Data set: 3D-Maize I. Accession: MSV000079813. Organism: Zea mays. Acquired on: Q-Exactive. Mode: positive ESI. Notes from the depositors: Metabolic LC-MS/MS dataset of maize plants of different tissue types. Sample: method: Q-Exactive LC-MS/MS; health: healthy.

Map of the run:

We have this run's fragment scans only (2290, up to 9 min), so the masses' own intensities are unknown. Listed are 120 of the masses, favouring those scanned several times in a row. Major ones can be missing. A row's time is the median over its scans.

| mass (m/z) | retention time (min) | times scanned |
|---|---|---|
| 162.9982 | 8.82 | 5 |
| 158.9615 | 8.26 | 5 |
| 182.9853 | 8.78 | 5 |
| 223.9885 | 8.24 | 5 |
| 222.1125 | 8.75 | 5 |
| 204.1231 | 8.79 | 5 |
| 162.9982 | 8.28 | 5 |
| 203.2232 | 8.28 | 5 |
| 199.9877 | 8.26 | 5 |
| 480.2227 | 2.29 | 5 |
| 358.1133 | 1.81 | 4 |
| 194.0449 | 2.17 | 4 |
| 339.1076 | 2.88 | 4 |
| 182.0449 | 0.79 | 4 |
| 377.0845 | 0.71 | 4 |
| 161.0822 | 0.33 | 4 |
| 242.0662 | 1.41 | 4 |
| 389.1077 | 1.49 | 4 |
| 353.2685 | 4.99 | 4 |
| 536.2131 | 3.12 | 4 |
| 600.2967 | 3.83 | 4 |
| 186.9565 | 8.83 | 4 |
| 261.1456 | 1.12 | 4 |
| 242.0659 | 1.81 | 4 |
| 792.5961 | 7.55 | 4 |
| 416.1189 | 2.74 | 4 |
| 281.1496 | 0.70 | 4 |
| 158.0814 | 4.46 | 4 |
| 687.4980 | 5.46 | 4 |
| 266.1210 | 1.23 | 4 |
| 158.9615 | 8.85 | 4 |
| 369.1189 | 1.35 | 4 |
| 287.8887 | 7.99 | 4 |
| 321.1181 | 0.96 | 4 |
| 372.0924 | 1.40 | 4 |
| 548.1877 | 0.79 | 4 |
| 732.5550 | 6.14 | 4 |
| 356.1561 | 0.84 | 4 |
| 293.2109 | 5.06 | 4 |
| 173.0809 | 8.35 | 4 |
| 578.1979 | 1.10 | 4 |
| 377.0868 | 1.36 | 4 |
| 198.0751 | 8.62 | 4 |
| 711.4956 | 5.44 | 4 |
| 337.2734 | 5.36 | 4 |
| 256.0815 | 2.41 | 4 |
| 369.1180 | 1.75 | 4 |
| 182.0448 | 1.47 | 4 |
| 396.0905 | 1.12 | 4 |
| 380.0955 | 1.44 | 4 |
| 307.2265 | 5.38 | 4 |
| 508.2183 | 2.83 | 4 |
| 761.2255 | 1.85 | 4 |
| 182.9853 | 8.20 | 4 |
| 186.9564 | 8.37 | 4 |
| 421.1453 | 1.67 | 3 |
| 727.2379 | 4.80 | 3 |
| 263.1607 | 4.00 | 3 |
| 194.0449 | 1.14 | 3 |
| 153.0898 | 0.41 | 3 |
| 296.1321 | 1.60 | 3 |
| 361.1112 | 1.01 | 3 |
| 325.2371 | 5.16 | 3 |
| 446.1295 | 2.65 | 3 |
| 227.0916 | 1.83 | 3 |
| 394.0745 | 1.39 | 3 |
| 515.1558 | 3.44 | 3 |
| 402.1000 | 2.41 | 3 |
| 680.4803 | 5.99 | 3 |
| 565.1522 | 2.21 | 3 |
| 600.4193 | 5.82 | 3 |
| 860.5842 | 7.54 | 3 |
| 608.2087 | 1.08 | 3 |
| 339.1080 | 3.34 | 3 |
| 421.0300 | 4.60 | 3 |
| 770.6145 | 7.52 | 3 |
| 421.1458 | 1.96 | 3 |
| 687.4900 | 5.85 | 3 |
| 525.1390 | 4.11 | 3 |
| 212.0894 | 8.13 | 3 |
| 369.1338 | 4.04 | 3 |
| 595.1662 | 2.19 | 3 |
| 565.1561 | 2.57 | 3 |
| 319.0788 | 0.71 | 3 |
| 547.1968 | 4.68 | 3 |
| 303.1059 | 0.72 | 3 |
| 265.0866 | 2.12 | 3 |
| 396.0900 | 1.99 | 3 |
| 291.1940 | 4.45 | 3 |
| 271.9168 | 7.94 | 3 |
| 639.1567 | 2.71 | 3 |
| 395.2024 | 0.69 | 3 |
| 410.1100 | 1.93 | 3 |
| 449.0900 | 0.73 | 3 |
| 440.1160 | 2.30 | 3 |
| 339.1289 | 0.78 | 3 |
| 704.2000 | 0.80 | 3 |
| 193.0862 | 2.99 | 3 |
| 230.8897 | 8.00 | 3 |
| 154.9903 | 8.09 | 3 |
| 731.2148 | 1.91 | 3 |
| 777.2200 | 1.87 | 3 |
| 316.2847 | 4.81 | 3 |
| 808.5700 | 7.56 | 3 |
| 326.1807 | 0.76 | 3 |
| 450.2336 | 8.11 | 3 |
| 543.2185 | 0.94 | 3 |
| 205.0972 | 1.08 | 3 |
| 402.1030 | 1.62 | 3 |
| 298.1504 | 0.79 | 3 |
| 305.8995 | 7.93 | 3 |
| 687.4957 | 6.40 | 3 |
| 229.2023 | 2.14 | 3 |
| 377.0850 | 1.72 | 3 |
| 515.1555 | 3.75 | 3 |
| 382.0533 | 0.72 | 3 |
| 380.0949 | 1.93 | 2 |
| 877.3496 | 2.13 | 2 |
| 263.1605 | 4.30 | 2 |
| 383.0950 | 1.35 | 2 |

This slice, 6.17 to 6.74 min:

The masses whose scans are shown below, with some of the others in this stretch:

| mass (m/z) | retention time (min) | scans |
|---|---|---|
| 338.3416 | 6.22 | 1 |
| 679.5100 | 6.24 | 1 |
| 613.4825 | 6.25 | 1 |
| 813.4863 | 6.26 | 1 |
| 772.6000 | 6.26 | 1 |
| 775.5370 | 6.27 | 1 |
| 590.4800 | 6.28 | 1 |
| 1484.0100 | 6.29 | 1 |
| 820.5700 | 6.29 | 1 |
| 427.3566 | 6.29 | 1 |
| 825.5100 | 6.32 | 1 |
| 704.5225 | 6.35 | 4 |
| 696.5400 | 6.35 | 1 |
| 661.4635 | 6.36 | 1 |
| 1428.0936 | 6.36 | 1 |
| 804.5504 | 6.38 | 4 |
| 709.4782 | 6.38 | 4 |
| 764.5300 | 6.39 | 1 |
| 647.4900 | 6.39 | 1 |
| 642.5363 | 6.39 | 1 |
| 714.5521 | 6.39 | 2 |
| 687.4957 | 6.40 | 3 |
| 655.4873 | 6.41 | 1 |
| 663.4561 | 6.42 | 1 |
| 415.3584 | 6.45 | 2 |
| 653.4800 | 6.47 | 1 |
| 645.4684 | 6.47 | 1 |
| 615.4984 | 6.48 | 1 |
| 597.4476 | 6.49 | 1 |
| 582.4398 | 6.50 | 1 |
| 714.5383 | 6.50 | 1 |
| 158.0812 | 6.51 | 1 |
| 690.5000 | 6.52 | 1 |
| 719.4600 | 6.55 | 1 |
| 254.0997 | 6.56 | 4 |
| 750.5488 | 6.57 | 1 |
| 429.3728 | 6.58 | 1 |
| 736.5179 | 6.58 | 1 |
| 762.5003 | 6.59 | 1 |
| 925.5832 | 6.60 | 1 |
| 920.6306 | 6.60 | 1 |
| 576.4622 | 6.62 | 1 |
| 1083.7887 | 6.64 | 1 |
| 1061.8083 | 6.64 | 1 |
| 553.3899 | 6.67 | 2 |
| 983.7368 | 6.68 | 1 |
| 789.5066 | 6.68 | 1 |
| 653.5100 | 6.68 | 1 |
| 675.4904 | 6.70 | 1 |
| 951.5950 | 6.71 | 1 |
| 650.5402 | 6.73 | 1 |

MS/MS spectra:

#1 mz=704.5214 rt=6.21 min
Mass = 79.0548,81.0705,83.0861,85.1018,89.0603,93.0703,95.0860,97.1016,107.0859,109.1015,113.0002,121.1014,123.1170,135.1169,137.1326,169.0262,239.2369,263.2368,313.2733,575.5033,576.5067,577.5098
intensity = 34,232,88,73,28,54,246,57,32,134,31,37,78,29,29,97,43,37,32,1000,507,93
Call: The ion is C38H75NO8P+. Estimated probability 0.97. Likely class: Glycerophospholipids.

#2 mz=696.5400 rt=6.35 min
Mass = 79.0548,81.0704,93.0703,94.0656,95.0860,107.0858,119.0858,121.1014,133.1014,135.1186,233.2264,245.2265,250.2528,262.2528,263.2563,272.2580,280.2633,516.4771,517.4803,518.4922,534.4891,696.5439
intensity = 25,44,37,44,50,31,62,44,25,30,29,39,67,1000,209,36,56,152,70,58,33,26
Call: Assigned product ions: 516.4771 C34H62NO2+, 262.2528 C18H32N+. C40H74NO8+; most likely C40H73NO8 as [M+H]+. No structure assigned. Estimated probability 0.96. Likely class: Sphingolipids.

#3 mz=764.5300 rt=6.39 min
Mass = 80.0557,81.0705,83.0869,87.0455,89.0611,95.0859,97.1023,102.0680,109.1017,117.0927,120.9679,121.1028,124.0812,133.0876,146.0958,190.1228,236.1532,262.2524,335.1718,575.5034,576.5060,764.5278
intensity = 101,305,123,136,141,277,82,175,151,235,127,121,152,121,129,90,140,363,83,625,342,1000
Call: Small ions: 109.1017 C8H13+, 95.0859 C7H11+, 81.0705 C6H9+.

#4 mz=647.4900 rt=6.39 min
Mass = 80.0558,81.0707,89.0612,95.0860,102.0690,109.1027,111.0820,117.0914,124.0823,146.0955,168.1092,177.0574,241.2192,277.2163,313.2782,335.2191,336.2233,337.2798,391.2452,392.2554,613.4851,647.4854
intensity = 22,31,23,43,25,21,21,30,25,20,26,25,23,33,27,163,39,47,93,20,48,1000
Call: Small ions: 117.0914 C6H13O2+, 95.0860 C7H11+, 81.0707 C6H9+.

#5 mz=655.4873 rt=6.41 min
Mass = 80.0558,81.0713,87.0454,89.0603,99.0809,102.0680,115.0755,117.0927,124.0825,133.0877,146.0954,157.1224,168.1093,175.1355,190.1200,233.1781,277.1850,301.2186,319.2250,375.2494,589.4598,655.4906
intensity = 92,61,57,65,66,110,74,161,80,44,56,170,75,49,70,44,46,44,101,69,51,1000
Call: Tentative composition C39H68NaO6+.

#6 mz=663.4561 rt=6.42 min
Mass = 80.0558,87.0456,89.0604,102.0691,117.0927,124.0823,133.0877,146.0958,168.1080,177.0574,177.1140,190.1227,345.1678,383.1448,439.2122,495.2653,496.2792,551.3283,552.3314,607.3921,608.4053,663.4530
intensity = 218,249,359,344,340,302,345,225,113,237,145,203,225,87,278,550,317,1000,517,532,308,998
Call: Tentative composition C42H64O4P+.

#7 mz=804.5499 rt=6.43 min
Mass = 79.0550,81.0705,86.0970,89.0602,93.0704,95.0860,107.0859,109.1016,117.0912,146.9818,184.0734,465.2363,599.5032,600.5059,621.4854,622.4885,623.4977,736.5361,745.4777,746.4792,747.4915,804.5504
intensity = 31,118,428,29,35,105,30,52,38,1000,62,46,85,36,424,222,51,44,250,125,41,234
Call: Mass differences fit C3H9N to 745.4777. Tentatively the lipid PC 36:4 (C44H80NO8P, [M+Na]+). Estimated probability 0.59.

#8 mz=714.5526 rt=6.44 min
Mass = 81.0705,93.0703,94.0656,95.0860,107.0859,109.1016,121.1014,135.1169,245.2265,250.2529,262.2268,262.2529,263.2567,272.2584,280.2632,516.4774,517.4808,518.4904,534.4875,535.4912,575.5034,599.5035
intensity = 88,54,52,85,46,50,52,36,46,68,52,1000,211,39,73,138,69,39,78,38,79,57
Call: Assigned ions: 516.4774 C34H62NO2+, 262.2529 C18H32N+. Tentatively the lipid HexCer 34:2;O3 (C40H75NO9, [M+H]+). Estimated probability 0.59.

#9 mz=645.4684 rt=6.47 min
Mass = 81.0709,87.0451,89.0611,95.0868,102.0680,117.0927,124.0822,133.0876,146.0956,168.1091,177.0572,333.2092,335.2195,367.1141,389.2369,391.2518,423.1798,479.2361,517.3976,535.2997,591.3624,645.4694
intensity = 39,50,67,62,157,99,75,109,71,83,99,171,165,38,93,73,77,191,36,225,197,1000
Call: Tentative composition C37H66NaO7+. This scan alone may not settle the call.

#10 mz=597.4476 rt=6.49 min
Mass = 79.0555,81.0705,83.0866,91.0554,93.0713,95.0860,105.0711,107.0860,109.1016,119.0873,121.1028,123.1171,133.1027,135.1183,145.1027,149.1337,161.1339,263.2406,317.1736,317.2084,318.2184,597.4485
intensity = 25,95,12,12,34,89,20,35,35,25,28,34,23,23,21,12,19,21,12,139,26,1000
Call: Tentative composition C36H62NaO5+. Estimated probability 0.56.
Ranked candidates for C36H62O5 [M+Na]+:
- CCCCCC=CCC=CCCCCCCCC(=O)OOOC(=O)CCCCCCCC=CCC=CCCCCC 0.27
- other 0.73

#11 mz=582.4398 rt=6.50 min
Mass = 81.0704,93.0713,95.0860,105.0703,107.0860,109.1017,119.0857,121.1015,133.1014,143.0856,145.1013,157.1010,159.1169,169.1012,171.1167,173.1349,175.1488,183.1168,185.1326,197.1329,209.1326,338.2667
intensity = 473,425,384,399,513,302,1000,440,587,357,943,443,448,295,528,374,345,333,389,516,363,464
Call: Small ions: 171.1167 C13H15+, 145.1013 C11H13+, 133.1014 C10H13+, 119.0857 C9H11+, 107.0860 C8H11+.

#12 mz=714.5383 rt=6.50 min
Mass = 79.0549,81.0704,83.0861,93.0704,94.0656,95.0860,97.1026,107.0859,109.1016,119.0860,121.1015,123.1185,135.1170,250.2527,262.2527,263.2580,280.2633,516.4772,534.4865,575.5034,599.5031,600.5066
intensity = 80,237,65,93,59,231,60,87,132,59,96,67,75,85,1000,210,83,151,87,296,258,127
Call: Small ions: 121.1015 C9H13+, 109.1016 C8H13+, 95.0860 C7H11+, 93.0704 C7H9+, 81.0704 C6H9+.

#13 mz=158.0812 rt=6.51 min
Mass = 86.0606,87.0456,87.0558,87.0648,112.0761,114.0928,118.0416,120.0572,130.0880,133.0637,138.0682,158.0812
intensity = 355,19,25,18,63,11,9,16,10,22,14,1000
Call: The ion is C7H12NO3+. Estimated probability 1.00.

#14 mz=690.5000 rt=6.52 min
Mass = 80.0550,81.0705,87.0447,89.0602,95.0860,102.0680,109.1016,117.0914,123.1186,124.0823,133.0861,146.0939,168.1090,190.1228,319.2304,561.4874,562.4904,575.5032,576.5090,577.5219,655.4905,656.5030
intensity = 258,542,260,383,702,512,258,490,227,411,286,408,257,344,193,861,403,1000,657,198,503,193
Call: Tentative composition C33H72NO13+. This spectrum alone may not be enough to confirm it. Estimated probability 0.60.

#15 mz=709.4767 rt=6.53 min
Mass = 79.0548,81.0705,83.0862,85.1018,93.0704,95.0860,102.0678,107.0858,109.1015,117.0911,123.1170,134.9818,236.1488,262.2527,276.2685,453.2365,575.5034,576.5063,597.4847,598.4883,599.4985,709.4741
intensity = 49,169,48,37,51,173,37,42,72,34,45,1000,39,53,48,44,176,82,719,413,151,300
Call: Fragments: 134.9818 CH5NaO4P+, 109.1015 C8H13+, 95.0860 C7H11+, 81.0705 C6H9+. C38H71NaO8P+; most likely C38H71O8P as [M+Na]+. No structure assigned. Estimated probability 0.99. Likely class: Glycerophospholipids.
Ranked candidates for C38H71O8P [M+Na]+:
- CCCCCC=CCC=CCCCCCCCC(=O)OC(COC(=O)CCCCCCCCCCCCCCC)COP(=O)(O)OC 0.21
- CCCC=CCC=CCCCCCCCC(=O)OC(COC(=O)CCCCCCCCCCCCCCCCC)COP(=O)(O)OC 0.04
- CCCCCC=CCC=CCCCCCCCCCC(=O)OC(COC(=O)CCCCCCCCCCCCC)COP(=O)(O)OC 0.03
- CCCCCCC=CCC=CCCCCCCCC(=O)OC(COC(=O)CCCCCCCCCCCCCC)COP(=O)(O)OC 0.03
- other 0.69

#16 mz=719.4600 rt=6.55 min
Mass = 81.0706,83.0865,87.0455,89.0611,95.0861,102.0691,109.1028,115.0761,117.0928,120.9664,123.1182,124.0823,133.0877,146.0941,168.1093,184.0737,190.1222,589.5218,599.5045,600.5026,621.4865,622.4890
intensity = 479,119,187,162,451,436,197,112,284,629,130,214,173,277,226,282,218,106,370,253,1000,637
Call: Mass differences fit H3PO4 to 621.4865. Tentative composition C39H69NaO8P+. This ion alone may not settle the call.

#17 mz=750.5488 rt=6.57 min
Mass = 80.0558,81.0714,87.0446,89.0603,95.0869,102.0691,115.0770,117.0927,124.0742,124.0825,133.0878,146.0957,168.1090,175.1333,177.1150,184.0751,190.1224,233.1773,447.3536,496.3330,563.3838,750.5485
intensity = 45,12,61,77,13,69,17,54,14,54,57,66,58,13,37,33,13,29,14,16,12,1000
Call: Small ions: 89.0603 C4H9O2+, 87.0446 C4H7O2+. Often a marker: 89.0603 (polyethylene glycol unit); isomers are possible.

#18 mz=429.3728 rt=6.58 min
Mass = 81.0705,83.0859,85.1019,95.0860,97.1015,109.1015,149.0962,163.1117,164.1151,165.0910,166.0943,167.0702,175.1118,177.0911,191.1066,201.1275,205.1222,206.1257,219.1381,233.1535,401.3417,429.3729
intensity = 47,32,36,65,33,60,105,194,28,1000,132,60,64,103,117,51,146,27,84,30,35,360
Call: The ion is C29H49O2+. Estimated probability 0.98. Likely class: Prenol lipids.
Ranked candidates for C29H48O2 [M+H]+:
- Cc1c(C)c2c(c(C)c1O)CCC(C)(C=CCC(C)CCCC(C)CCCC(C)C)O2 0.26
- other 0.74

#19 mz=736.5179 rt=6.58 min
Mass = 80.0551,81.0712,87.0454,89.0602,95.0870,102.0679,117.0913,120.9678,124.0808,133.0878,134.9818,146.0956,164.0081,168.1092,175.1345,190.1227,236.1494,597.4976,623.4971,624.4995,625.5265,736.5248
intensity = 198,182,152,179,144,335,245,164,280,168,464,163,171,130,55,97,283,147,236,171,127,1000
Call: DGTS or DGTA betaine lipid; DGTS 35:9; C45H69NO7; [M+H]+.

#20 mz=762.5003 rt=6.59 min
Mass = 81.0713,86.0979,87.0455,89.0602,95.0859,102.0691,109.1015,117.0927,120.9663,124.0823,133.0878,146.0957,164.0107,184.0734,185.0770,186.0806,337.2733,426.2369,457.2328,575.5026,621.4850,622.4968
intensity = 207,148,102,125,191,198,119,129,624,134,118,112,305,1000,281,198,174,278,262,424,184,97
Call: Small ions: 109.1015 C8H13+, 95.0859 C7H11+, 89.0602 C4H9O2+.

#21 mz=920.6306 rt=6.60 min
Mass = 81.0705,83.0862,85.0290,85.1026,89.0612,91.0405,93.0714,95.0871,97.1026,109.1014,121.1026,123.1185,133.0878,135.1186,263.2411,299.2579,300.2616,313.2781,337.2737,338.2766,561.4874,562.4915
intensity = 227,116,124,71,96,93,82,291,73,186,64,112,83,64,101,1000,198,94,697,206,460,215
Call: [M+NH4]+ of DGDG 15:0_18:2, C48H86O15 (rule-based lipid annotation).

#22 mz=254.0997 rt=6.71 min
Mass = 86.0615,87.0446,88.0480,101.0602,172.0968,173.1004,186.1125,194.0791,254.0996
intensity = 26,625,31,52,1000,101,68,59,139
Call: Peaks explained: 172.0968 C8H14NO3+, 87.0446 C4H7O2+. Tentatively 2-[acetyl(2-acetyloxyethyl)amino]ethyl acetate, CC(=O)OCCN(CCOC(C)=O)C(C)=O (C10H17NO5, [M+Na]+). Estimated probability 0.65. Likely class: Carboxylic acids and derivatives.
Ranked candidates for C10H17NO5 [M+Na]+:
- 2-[acetyl(2-acetyloxyethyl)amino]ethyl acetate, CC(=O)OCCN(CCOC(C)=O)C(C)=O 0.65
- other 0.35

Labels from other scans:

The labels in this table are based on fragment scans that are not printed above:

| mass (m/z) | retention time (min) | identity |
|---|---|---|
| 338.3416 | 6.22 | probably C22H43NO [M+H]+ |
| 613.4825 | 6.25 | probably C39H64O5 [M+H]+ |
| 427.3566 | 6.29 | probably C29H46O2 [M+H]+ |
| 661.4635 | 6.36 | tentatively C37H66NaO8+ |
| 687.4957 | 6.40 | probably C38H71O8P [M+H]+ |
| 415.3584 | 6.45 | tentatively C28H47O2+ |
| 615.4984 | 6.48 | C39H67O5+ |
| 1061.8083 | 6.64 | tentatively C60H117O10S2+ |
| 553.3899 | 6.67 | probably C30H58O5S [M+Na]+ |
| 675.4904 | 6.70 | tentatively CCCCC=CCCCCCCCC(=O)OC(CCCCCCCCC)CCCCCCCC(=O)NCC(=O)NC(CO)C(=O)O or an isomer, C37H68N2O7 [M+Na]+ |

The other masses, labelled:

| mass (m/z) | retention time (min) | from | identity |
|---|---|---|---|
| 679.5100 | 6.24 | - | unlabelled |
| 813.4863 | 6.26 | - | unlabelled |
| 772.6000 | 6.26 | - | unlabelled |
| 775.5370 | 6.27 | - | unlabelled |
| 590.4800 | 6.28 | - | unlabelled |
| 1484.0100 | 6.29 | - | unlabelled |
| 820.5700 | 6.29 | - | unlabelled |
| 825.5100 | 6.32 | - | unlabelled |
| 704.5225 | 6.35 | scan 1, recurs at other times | C38H75NO8P+ (perhaps background, or a peak's tail) |
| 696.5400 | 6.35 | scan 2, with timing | probably [M+H-H2O]+ of the molecule that gives 714.5521 (tentatively HexCer 34:2;O3) |
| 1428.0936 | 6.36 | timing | probably [2M+H]+ of the molecule that gives 714.5521 (tentatively HexCer 34:2;O3) |
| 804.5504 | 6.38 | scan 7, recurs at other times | tentatively PC 36:4, C44H80NO8P [M+Na]+ (perhaps background, or a peak's tail) |
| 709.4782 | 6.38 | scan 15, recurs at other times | probably C38H71O8P [M+Na]+ (perhaps background, or a peak's tail) |
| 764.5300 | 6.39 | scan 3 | unlabelled |
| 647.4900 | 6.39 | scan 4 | unlabelled |
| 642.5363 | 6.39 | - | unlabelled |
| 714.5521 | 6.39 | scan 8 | tentatively HexCer 34:2;O3, C40H75NO9 [M+H]+ |
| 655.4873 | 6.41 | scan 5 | tentatively C39H68NaO6+ |
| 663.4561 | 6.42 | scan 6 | tentatively C42H64O4P+ |
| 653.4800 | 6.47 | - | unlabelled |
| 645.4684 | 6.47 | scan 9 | tentatively C37H66NaO7+ |
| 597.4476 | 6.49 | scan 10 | tentatively C36H62NaO5+ |
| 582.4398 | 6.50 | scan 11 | unlabelled |
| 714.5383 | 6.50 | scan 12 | unlabelled |
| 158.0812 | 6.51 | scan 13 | C7H12NO3+ |
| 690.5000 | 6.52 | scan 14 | tentatively C33H72NO13+ |
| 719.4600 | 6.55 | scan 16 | tentatively C39H69NaO8P+ |
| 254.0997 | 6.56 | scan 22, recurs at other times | tentatively 2-[acetyl(2-acetyloxyethyl)amino]ethyl acetate, C10H17NO5 [M+Na]+, usually a lab contaminant (perhaps background, or a peak's tail) |
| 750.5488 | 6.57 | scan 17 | unlabelled |
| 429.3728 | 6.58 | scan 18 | C29H49O2+ |
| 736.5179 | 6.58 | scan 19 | DGTS 35:9, C45H69NO7 [M+H]+ |
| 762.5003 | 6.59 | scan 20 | unlabelled |
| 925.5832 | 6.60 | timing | probably [M+Na]+ of the molecule that gives 920.6306 (DGDG 15:0_18:2) |
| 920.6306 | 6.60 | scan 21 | DGDG 15:0_18:2, C48H86O15 [M+NH4]+ |
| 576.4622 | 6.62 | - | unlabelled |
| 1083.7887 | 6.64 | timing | probably [2M+Na]+ of the molecule that gives 553.3899 (C30H58O5S) |
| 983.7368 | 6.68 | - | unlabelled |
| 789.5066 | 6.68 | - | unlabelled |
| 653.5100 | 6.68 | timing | probably [M+H]+ of the molecule that gives 675.4904 (C37H68N2O7) |
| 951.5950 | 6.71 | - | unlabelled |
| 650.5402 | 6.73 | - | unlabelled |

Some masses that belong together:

- At 6.39 min, 3 masses probably come from one molecule, tentatively HexCer 34:2;O3 (C40H75NO9): 714.5521 [M+H]+, 696.5400 [M+H-H2O]+ and 1428.0936 [2M+H]+.
- At 6.60 min, 2 masses probably come from one molecule, DGDG 15:0_18:2 (C48H86O15): 920.6306 [M+NH4]+ and 925.5832 [M+Na]+.
- At 6.67 min, 2 masses probably come from one molecule, C30H58O5S: 553.3899 [M+Na]+ and 1083.7887 [2M+Na]+.
- At 6.70 min, 2 masses probably come from one molecule, tentatively CCCCC=CCCCCCCCC(=O)OC(CCCCCCCCC)CCCCCCCC(=O)NCC(=O)NC(CO)C(=O)O or an isomer (C37H68N2O7): 675.4904 [M+Na]+ and 653.5100 [M+H]+.